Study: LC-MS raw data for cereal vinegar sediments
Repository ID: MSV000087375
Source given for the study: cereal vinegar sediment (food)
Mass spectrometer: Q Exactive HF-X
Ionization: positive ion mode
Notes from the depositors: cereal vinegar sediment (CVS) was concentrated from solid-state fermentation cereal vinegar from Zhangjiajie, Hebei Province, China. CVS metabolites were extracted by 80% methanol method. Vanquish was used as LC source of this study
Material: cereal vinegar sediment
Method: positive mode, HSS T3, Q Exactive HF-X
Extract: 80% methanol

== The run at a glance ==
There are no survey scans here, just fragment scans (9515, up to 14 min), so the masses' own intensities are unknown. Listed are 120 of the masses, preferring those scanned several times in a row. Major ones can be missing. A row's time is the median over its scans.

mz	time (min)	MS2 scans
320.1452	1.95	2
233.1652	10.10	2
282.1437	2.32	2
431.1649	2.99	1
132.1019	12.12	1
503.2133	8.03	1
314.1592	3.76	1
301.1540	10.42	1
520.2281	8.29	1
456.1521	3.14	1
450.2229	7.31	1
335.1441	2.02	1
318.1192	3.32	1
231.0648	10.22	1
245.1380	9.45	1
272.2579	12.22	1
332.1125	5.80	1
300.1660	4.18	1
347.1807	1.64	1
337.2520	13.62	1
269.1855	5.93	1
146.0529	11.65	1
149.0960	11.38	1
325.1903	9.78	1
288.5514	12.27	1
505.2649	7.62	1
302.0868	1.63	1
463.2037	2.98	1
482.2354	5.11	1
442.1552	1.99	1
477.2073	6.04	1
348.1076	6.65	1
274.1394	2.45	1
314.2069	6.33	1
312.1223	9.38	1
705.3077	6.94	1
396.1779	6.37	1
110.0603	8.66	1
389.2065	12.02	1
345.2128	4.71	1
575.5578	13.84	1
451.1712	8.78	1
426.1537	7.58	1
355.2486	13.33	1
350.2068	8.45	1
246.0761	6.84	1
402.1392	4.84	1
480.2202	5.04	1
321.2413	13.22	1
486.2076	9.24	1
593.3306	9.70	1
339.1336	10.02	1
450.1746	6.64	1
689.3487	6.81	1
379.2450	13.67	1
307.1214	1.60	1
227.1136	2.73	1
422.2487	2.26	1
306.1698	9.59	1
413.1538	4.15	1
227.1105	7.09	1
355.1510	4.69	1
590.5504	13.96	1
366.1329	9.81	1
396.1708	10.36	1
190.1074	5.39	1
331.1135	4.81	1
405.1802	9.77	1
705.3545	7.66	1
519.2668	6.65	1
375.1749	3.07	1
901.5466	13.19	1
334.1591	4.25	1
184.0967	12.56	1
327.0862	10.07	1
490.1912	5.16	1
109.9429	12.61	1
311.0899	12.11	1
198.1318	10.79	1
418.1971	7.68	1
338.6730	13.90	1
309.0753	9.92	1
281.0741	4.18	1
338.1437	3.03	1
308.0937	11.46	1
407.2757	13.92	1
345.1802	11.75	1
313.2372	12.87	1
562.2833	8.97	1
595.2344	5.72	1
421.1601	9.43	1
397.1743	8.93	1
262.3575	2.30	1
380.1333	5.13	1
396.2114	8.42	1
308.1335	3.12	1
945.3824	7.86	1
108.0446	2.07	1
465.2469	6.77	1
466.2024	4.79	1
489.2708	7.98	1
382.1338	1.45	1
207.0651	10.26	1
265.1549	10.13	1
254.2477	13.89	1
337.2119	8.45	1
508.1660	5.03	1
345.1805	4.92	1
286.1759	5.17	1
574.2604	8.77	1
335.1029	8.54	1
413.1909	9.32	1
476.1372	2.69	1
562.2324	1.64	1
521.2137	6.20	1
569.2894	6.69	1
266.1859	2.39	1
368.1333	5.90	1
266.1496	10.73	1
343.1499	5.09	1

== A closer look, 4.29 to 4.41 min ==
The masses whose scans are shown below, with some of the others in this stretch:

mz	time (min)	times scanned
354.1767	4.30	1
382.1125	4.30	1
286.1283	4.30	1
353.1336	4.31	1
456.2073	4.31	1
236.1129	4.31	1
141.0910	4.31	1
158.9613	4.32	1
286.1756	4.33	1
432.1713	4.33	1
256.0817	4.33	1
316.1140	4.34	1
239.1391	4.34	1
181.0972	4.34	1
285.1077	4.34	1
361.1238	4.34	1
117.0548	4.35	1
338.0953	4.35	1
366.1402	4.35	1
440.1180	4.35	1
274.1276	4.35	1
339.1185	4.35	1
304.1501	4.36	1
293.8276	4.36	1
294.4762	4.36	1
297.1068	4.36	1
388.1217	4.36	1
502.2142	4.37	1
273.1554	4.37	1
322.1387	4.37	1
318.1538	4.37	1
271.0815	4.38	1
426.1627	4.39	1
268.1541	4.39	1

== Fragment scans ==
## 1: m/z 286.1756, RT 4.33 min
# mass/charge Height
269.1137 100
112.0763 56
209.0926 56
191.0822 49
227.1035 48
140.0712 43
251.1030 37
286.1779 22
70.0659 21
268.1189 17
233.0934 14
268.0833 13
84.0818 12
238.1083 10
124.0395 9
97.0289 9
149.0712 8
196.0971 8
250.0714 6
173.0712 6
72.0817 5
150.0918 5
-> Mass differences fit C3H9N to 227.1035. By mass alone: 140.0712 C7H10NO2+, 124.0395 C6H6NO2+, 112.0763 C6H10NO+, 97.0289 C5H5O2+, 70.0659 C4H8N+. No formula scored well. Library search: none.

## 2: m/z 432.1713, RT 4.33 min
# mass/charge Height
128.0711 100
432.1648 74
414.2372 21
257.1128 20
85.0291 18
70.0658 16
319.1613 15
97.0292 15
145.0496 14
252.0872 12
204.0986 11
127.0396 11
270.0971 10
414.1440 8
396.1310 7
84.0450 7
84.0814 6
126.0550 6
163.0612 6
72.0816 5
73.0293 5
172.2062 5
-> By mass alone: 172.2062 C11H26N+, 163.0612 C6H11O5+, 128.0711 C6H10NO2+, 127.0396 C6H7O3+, 97.0292 C5H5O2+, 85.0291 C4H5O2+, 84.0814 C5H10N+, 84.0450 C4H6NO+, 73.0293 C3H5O2+, 72.0816 C4H10N+, 70.0658 C4H8N+. No formula scored well. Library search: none.

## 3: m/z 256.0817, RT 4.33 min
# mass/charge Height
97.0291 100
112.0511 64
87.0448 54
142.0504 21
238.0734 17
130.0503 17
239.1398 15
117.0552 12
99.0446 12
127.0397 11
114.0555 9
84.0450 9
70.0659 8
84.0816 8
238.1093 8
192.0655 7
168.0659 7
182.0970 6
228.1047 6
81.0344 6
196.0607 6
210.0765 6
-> Mass differences fit H2O to 238.0734, C5H7NO3 to 127.0397. By mass alone: 142.0504 C6H8NO3+, 130.0503 C5H8NO3+, 127.0397 C6H7O3+, 117.0552 C5H9O3+, 114.0555 C5H8NO2+, 112.0511 C4H6N3O+, 99.0446 C5H7O2+, 97.0291 C5H5O2+, 87.0448 C4H7O2+, 84.0816 C5H10N+, 84.0450 C4H6NO+, 81.0344 C5H5O+, 70.0659 C4H8N+. No formula scored well. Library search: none.

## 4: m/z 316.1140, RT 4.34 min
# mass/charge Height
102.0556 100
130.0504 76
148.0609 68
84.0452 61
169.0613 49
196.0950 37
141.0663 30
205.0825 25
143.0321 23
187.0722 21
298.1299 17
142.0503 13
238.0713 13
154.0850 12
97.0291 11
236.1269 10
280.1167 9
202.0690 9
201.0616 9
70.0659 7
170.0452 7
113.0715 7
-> Likely formula C12H17N3O7 ([M+H]+, ion C12H18N3O7+).
Annotated peaks: m/z 238.0713 C11H12NO5+ (loss of CH6N2O2); m/z 205.0825 C7H13N2O5+ (loss of C5H5NO2); m/z 187.0722 C7H11N2O4+ (loss of C5H7NO3); m/z 170.0452 C7H8NO4+ (loss of C5H10N2O3); m/z 169.0613 C7H9N2O3+ (loss of C5H9NO4); m/z 148.0609 C5H10NO4+ (loss of C7H8N2O3); m/z 142.0503 C6H8NO3+ (loss of C6H10N2O4); m/z 141.0663 C6H9N2O2+ (loss of C6H9NO5); m/z 130.0504 C5H8NO3+ (loss of C7H10N2O4); m/z 113.0715 C5H9N2O+; m/z 102.0556 C4H8NO2+; m/z 97.0291 C5H5O2+; m/z 84.0452 C4H6NO+; m/z 70.0659 C4H8N+

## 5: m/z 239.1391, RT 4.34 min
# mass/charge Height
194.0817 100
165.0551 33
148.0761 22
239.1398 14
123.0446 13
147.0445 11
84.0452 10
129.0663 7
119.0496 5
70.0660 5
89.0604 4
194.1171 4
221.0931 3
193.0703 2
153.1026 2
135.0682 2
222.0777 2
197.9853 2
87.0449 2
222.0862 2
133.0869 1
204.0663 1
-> Tentatively NCCCNC(Cc1ccc(O)cc1)C(=O)O or a related isomer (C12H18N2O3, [M+H]+). Likely class: Carboxylic acids and derivatives.
Annotated peaks: m/z 239.1398 C12H19N2O3+ precursor; m/z 194.0817 C10H12NO3+ (loss of C2H7N); m/z 165.0551 C9H9O3+ (loss of C3H10N2); m/z 148.0761 C9H10NO+ (loss of C3H9NO2); m/z 147.0445 C9H7O2+; m/z 129.0663 C5H9N2O2+ (loss of C7H10O); m/z 123.0446 C7H7O2+ (loss of C5H12N2O); m/z 119.0496 C8H7O+ (loss of C4H12N2O2); m/z 84.0452 C4H6NO+ (loss of C8H13NO2); m/z 70.0660 C4H8N+ (loss of C8H11NO3)
Candidates for C12H18N2O3 [M+H]+, with the chance of each: NCCCNC(Cc1ccc(O)cc1)C(=O)O, p=0.49; other, p=0.51

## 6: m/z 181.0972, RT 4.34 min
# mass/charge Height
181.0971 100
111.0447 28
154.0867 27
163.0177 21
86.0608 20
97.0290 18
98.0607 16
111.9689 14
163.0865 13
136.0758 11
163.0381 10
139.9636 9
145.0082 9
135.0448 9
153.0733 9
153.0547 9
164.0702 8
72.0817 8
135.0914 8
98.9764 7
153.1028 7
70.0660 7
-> Ion formula C9H13N2O2+; adduct and structure open.
Annotated peaks: m/z 181.0971 C9H13N2O2+ precursor; m/z 163.0865 C9H11N2O+ (loss of H2O); m/z 154.0867 C8H12NO2+ (loss of HCN); m/z 153.1028 C8H13N2O+ (loss of CO); m/z 136.0758 C8H10NO+ (loss of CH3NO); m/z 135.0914 C8H11N2+ (loss of CH2O2); m/z 135.0448 C8H7O2+ (loss of CH6N2); m/z 111.0447 C6H7O2+ (loss of C3H6N2); m/z 98.0607 C5H8NO+ (loss of C4H5NO); m/z 97.0290 C5H5O2+ (loss of C4H8N2); m/z 86.0608 C4H8NO+ (loss of C5H5NO); m/z 72.0817 C4H10N+ (loss of C5H3NO2); m/z 70.0660 C4H8N+ (loss of C5H5NO2)

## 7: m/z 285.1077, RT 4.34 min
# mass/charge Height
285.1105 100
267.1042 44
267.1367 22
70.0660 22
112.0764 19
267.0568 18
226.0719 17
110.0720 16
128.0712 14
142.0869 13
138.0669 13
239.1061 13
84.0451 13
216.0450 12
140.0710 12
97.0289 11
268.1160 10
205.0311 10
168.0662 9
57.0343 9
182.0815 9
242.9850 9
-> Best ion formula, uncertain: C12H17N2O6+. Another ion of the same compound would help confirm this.
Annotated peaks: m/z 285.1105 C12H17N2O6+ precursor; m/z 226.0719 C10H12NO5+ (loss of C2H5NO); m/z 182.0815 C9H12NO3+ (loss of C3H5NO3); m/z 168.0662 C8H10NO3+ (loss of C4H7NO3); m/z 142.0869 C7H12NO2+ (loss of C5H5NO4); m/z 140.0710 C7H10NO2+ (loss of C5H7NO4); m/z 128.0712 C6H10NO2+ (loss of C6H7NO4); m/z 112.0764 C6H10NO+ (loss of C6H7NO5); m/z 97.0289 C5H5O2+ (loss of C7H12N2O4); m/z 84.0451 C4H6NO+; m/z 70.0660 C4H8N+; m/z 57.0343 C3H5O+

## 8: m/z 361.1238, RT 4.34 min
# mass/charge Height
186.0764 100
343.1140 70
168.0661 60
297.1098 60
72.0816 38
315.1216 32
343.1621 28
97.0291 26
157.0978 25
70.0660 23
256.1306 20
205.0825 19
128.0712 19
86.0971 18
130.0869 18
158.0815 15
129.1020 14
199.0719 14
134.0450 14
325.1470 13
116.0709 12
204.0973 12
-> Ion formula C14H21N2O9+; adduct and structure open.
Annotated peaks: m/z 343.1140 C14H19N2O8+ (loss of H2O); m/z 297.1098 C13H17N2O6+ (loss of CH2O2 + H2O); m/z 205.0825 C7H13N2O5+ (loss of C7H8O4); m/z 199.0719 C8H11N2O4+ (loss of C6H10O5); m/z 186.0764 C8H12NO4+ (loss of C6H9NO5); m/z 168.0661 C8H10NO3+ (loss of C6H11NO6); m/z 158.0815 C7H12NO3+; m/z 157.0978 C7H13N2O2+; m/z 134.0450 C4H8NO4+; m/z 130.0869 C6H12NO2+; m/z 129.1020 C6H13N2O+; m/z 128.0712 C6H10NO2+; m/z 116.0709 C5H10NO2+; m/z 97.0291 C5H5O2+; m/z 86.0971 C5H12N+; m/z 72.0816 C4H10N+; m/z 70.0660 C4H8N+

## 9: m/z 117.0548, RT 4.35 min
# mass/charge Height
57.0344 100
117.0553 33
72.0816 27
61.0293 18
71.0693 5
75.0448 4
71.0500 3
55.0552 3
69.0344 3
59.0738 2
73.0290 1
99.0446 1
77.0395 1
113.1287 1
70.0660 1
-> Likely formula C5H8O3 ([M+H]+, ion C5H9O3+).
Annotated peaks: m/z 117.0553 C5H9O3+ precursor; m/z 61.0293 C2H5O2+ (loss of C3H4O); m/z 57.0344 C3H5O+ (loss of C2H4O2)

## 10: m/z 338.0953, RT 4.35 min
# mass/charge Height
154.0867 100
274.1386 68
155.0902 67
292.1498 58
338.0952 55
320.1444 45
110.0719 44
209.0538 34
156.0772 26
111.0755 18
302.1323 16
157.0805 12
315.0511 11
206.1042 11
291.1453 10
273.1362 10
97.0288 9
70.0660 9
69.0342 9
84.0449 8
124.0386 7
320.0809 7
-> Mass differences fit C5H7NO3 to 209.0538. By mass alone: 156.0772 C6H10N3O2+, 154.0867 C8H12NO2+, 110.0719 C5H8N3+, 97.0288 C5H5O2+, 84.0449 C4H6NO+, 70.0660 C4H8N+, 69.0342 C4H5O+. No formula scored well. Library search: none.

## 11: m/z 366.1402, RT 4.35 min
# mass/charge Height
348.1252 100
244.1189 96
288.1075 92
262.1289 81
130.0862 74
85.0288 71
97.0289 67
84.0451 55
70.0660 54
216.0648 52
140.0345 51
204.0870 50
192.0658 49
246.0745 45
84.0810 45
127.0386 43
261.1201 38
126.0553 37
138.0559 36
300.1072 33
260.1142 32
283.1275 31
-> Best ion formula, uncertain: C14H24NO10+.
Annotated peaks: m/z 262.1289 C11H20NO6+ (loss of C3H4O4); m/z 260.1142 C11H18NO6+ (loss of C3H6O4); m/z 246.0745 C10H14O7+•; m/z 244.1189 C11H18NO5+ (loss of C3H6O5); m/z 204.0870 C8H14NO5+ (loss of C6H10O5); m/z 192.0658 C10H10NO3+; m/z 140.0345 C6H6NO3+; m/z 138.0559 C7H8NO2+; m/z 130.0862 C6H12NO2+; m/z 127.0386 C6H7O3+; m/z 126.0553 C6H8NO2+; m/z 97.0289 C5H5O2+; m/z 85.0288 C4H5O2+; m/z 84.0810 C5H10N+; m/z 84.0451 C4H6NO+; m/z 70.0660 C4H8N+

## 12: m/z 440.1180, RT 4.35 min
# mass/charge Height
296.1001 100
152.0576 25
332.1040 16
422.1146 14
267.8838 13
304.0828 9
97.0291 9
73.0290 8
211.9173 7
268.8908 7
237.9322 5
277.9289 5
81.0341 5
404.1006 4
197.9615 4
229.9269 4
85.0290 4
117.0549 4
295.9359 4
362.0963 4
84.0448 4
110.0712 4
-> By mass alone: 97.0291 C5H5O2+, 73.0290 C3H5O2+. No formula scored well. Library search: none.

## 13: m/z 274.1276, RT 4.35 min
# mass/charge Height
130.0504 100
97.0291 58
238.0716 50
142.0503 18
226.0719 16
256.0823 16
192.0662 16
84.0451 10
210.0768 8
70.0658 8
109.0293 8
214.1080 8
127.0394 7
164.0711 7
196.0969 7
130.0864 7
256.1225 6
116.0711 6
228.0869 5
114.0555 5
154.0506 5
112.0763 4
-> Best ion formula, uncertain: C12H20NO6+.
Annotated peaks: m/z 228.0869 C10H14NO5+ (loss of C2H6O); m/z 226.0719 C10H12NO5+; m/z 214.1080 C10H16NO4+ (loss of C2H4O2); m/z 210.0768 C10H12NO4+; m/z 196.0969 C10H14NO3+ (loss of C2H6O3); m/z 192.0662 C10H10NO3+; m/z 164.0711 C9H10NO2+; m/z 154.0506 C7H8NO3+ (loss of C5H12O3); m/z 142.0503 C6H8NO3+ (loss of C6H12O3); m/z 130.0864 C6H12NO2+ (loss of C6H8O4); m/z 130.0504 C5H8NO3+ (loss of C7H12O3); m/z 127.0394 C6H7O3+ (loss of C6H13NO3); m/z 116.0711 C5H10NO2+ (loss of C7H10O4); m/z 114.0555 C5H8NO2+ (loss of C7H12O4); m/z 109.0293 C6H5O2+ (loss of C6H15NO4); m/z 97.0291 C5H5O2+ (loss of C7H15NO4); m/z 84.0451 C4H6NO+ (loss of C8H14O5); m/z 70.0658 C4H8N+

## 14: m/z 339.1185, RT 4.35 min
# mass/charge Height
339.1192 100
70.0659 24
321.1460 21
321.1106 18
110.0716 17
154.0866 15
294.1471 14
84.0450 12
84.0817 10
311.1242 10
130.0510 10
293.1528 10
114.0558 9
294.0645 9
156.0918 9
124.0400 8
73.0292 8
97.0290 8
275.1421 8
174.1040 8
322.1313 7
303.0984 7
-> Best ion formula, uncertain: C15H19N2O7+.
Annotated peaks: m/z 339.1192 C15H19N2O7+ precursor; m/z 321.1106 C15H17N2O6+ (loss of H2O); m/z 311.1242 C14H19N2O6+ (loss of CO); m/z 303.0984 C15H15N2O5+ (loss of 2 H2O); m/z 174.1040 C12H14O+•; m/z 154.0866 C8H12NO2+ (loss of C7H7NO5); m/z 130.0510 C5H8NO3+; m/z 124.0400 C6H6NO2+; m/z 114.0558 C5H8NO2+; m/z 97.0290 C5H5O2+; m/z 84.0817 C5H10N+; m/z 84.0450 C4H6NO+; m/z 73.0292 C3H5O2+; m/z 70.0659 C4H8N+

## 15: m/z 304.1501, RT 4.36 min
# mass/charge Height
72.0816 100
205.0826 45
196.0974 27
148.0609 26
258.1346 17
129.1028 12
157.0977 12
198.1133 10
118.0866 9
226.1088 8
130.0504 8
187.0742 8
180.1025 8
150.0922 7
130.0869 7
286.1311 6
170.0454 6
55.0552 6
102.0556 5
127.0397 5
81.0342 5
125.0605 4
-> Likely formula C12H21N3O6 ([M+H]+, ion C12H22N3O6+).
Annotated peaks: m/z 226.1088 C11H16NO4+ (loss of CH6N2O2); m/z 205.0826 C7H13N2O5+ (loss of C5H9NO); m/z 198.1133 C10H16NO3+ (loss of C2H6N2O3); m/z 196.0974 C10H14NO3+ (loss of C2H8N2O3); m/z 180.1025 C10H14NO2+ (loss of C2H8N2O4); m/z 170.0454 C7H8NO4+ (loss of C5H14N2O2); m/z 157.0977 C7H13N2O2+ (loss of C5H9NO4); m/z 150.0922 C9H12NO+ (loss of C3H10N2O5); m/z 148.0609 C5H10NO4+ (loss of C7H12N2O2); m/z 130.0869 C6H12NO2+ (loss of C6H10N2O4); m/z 130.0504 C5H8NO3+ (loss of C7H14N2O3); m/z 129.1028 C6H13N2O+ (loss of C6H9NO5); m/z 127.0397 C6H7O3+ (loss of C6H15N3O3); m/z 125.0605 C7H9O2+ (loss of C5H13N3O4); m/z 118.0866 C5H12NO2+ (loss of C7H10N2O4); m/z 102.0556 C4H8NO2+; m/z 81.0342 C5H5O+; m/z 72.0816 C4H10N+; m/z 55.0552 C4H7+
Candidates for C12H21N3O6 [M+H]+, with the chance of each: Val-Gly-Glu, CC(C)C(N)C(=O)NCC(=O)NC(CCC(=O)O)C(=O)O, p=0.14; other, p=0.86

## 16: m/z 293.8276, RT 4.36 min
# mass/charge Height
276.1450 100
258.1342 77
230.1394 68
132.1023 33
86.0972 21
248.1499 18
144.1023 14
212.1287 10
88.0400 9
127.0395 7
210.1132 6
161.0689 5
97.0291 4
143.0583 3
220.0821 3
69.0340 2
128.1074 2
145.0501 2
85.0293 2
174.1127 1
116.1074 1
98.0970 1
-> By mass alone: 88.0400 C3H6NO2+, 86.0972 C5H12N+. No formula scored well. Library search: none.

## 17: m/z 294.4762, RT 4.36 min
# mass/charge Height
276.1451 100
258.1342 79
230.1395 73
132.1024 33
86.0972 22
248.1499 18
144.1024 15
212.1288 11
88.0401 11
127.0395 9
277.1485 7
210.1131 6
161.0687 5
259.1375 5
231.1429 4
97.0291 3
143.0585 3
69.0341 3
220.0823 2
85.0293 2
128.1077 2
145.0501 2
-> By mass alone: 88.0401 C3H6NO2+, 86.0972 C5H12N+. No formula scored well. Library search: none.

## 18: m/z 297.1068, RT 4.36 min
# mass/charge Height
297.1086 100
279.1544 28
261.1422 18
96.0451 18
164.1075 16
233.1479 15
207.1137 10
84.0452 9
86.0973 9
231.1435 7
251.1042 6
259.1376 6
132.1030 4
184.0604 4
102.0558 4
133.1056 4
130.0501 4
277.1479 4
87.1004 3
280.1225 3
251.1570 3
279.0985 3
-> Mass differences fit H2O to 279.0985. By mass alone: 164.1075 C10H14NO+, 132.1030 C6H14NO2+, 130.0501 C5H8NO3+, 102.0558 C4H8NO2+, 96.0451 C5H6NO+, 86.0973 C5H12N+, 84.0452 C4H6NO+. No formula scored well. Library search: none.

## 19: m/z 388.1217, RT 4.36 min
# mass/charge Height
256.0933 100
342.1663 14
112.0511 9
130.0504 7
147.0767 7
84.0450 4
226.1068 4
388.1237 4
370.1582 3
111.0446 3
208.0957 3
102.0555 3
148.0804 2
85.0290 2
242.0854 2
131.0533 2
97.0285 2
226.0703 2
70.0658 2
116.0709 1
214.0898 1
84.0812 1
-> By mass alone: 147.0767 C5H11N2O3+, 130.0504 C5H8NO3+, 112.0511 C4H6N3O+. No formula scored well. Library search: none.

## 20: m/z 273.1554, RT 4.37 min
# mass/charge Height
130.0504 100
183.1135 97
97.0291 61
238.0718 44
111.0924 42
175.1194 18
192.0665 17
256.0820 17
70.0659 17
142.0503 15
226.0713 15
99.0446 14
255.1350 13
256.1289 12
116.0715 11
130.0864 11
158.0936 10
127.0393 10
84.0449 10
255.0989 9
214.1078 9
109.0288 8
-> Best ion formula, uncertain: C11H21N4O4+. Another ion of the same compound would help confirm this.
Annotated peaks: m/z 214.1078 C10H16NO4+ (loss of CH5N3); m/z 183.1135 C9H15N2O2+ (loss of C2H6N2O2); m/z 175.1194 C6H15N4O2+ (loss of C5H6O2); m/z 158.0936 C6H12N3O2+ (loss of C5H9NO2); m/z 142.0503 C6H8NO3+ (loss of C5H13N3O); m/z 130.0864 C6H12NO2+ (loss of C5H9N3O2); m/z 130.0504 C5H8NO3+ (loss of C6H13N3O); m/z 127.0393 C6H7O3+ (loss of C5H14N4O); m/z 116.0715 C5H10NO2+ (loss of C6H11N3O2); m/z 111.0924 C6H11N2+ (loss of C5H10N2O4); m/z 109.0288 C6H5O2+ (loss of C5H16N4O2); m/z 99.0446 C5H7O2+ (loss of C6H14N4O2); m/z 97.0291 C5H5O2+ (loss of C6H16N4O2); m/z 84.0449 C4H6NO+ (loss of C7H15N3O3); m/z 70.0659 C4H8N+

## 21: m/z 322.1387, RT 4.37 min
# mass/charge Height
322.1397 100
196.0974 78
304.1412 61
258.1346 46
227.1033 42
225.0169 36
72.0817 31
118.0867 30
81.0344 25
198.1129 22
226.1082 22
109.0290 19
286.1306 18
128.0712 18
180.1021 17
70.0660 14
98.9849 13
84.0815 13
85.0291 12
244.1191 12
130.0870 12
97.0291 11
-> By mass alone: 130.0870 C6H12NO2+, 128.0712 C6H10NO2+, 118.0867 C5H12NO2+, 109.0290 C6H5O2+, 97.0291 C5H5O2+, 85.0291 C4H5O2+, 84.0815 C5H10N+, 81.0344 C5H5O+, 72.0817 C4H10N+, 70.0660 C4H8N+. No formula scored well. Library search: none.

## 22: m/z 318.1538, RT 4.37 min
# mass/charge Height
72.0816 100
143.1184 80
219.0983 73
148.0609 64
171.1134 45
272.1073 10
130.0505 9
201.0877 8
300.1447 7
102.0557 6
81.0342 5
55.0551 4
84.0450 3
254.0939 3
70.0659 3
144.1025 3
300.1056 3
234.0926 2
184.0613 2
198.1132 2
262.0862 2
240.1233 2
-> Best ion formula, uncertain: C14H24NO7+. Another ion of the same compound would help confirm this. Some main peaks are unassigned, so the spectrum may be mixed.

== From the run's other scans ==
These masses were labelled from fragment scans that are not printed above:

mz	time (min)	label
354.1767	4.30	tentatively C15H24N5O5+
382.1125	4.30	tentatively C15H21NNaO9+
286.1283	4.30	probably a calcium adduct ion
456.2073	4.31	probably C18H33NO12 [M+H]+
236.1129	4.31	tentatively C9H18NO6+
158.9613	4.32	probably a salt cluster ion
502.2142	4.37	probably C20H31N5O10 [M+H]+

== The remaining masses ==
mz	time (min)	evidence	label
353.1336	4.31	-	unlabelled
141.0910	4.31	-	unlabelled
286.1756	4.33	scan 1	unlabelled
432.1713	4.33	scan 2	unlabelled
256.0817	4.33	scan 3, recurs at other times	unlabelled (perhaps background, or a peak's tail)
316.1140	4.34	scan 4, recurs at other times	probably C12H17N3O7 [M+H]+ (perhaps background, or a peak's tail)
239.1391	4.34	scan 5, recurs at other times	tentatively NCCCNC(Cc1ccc(O)cc1)C(=O)O or an isomer, C12H18N2O3 [M+H]+ (perhaps background, or a peak's tail)
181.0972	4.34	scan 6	C9H13N2O2+
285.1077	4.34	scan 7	tentatively C12H17N2O6+
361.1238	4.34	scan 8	C14H21N2O9+
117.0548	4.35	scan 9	probably C5H8O3 [M+H]+
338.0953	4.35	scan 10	unlabelled
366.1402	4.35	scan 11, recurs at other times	tentatively C14H24NO10+ (perhaps background, or a peak's tail)
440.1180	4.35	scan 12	unlabelled
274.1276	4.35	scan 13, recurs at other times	tentatively C12H20NO6+ (perhaps background, or a peak's tail)
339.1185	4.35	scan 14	tentatively C15H19N2O7+
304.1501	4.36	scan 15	probably C12H21N3O6 [M+H]+
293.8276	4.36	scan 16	unlabelled
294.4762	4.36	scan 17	unlabelled
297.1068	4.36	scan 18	unlabelled
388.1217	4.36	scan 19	unlabelled
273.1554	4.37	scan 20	tentatively C11H21N4O4+
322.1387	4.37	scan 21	unlabelled
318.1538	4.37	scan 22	tentatively C14H24NO7+ (the spectrum may be mixed)
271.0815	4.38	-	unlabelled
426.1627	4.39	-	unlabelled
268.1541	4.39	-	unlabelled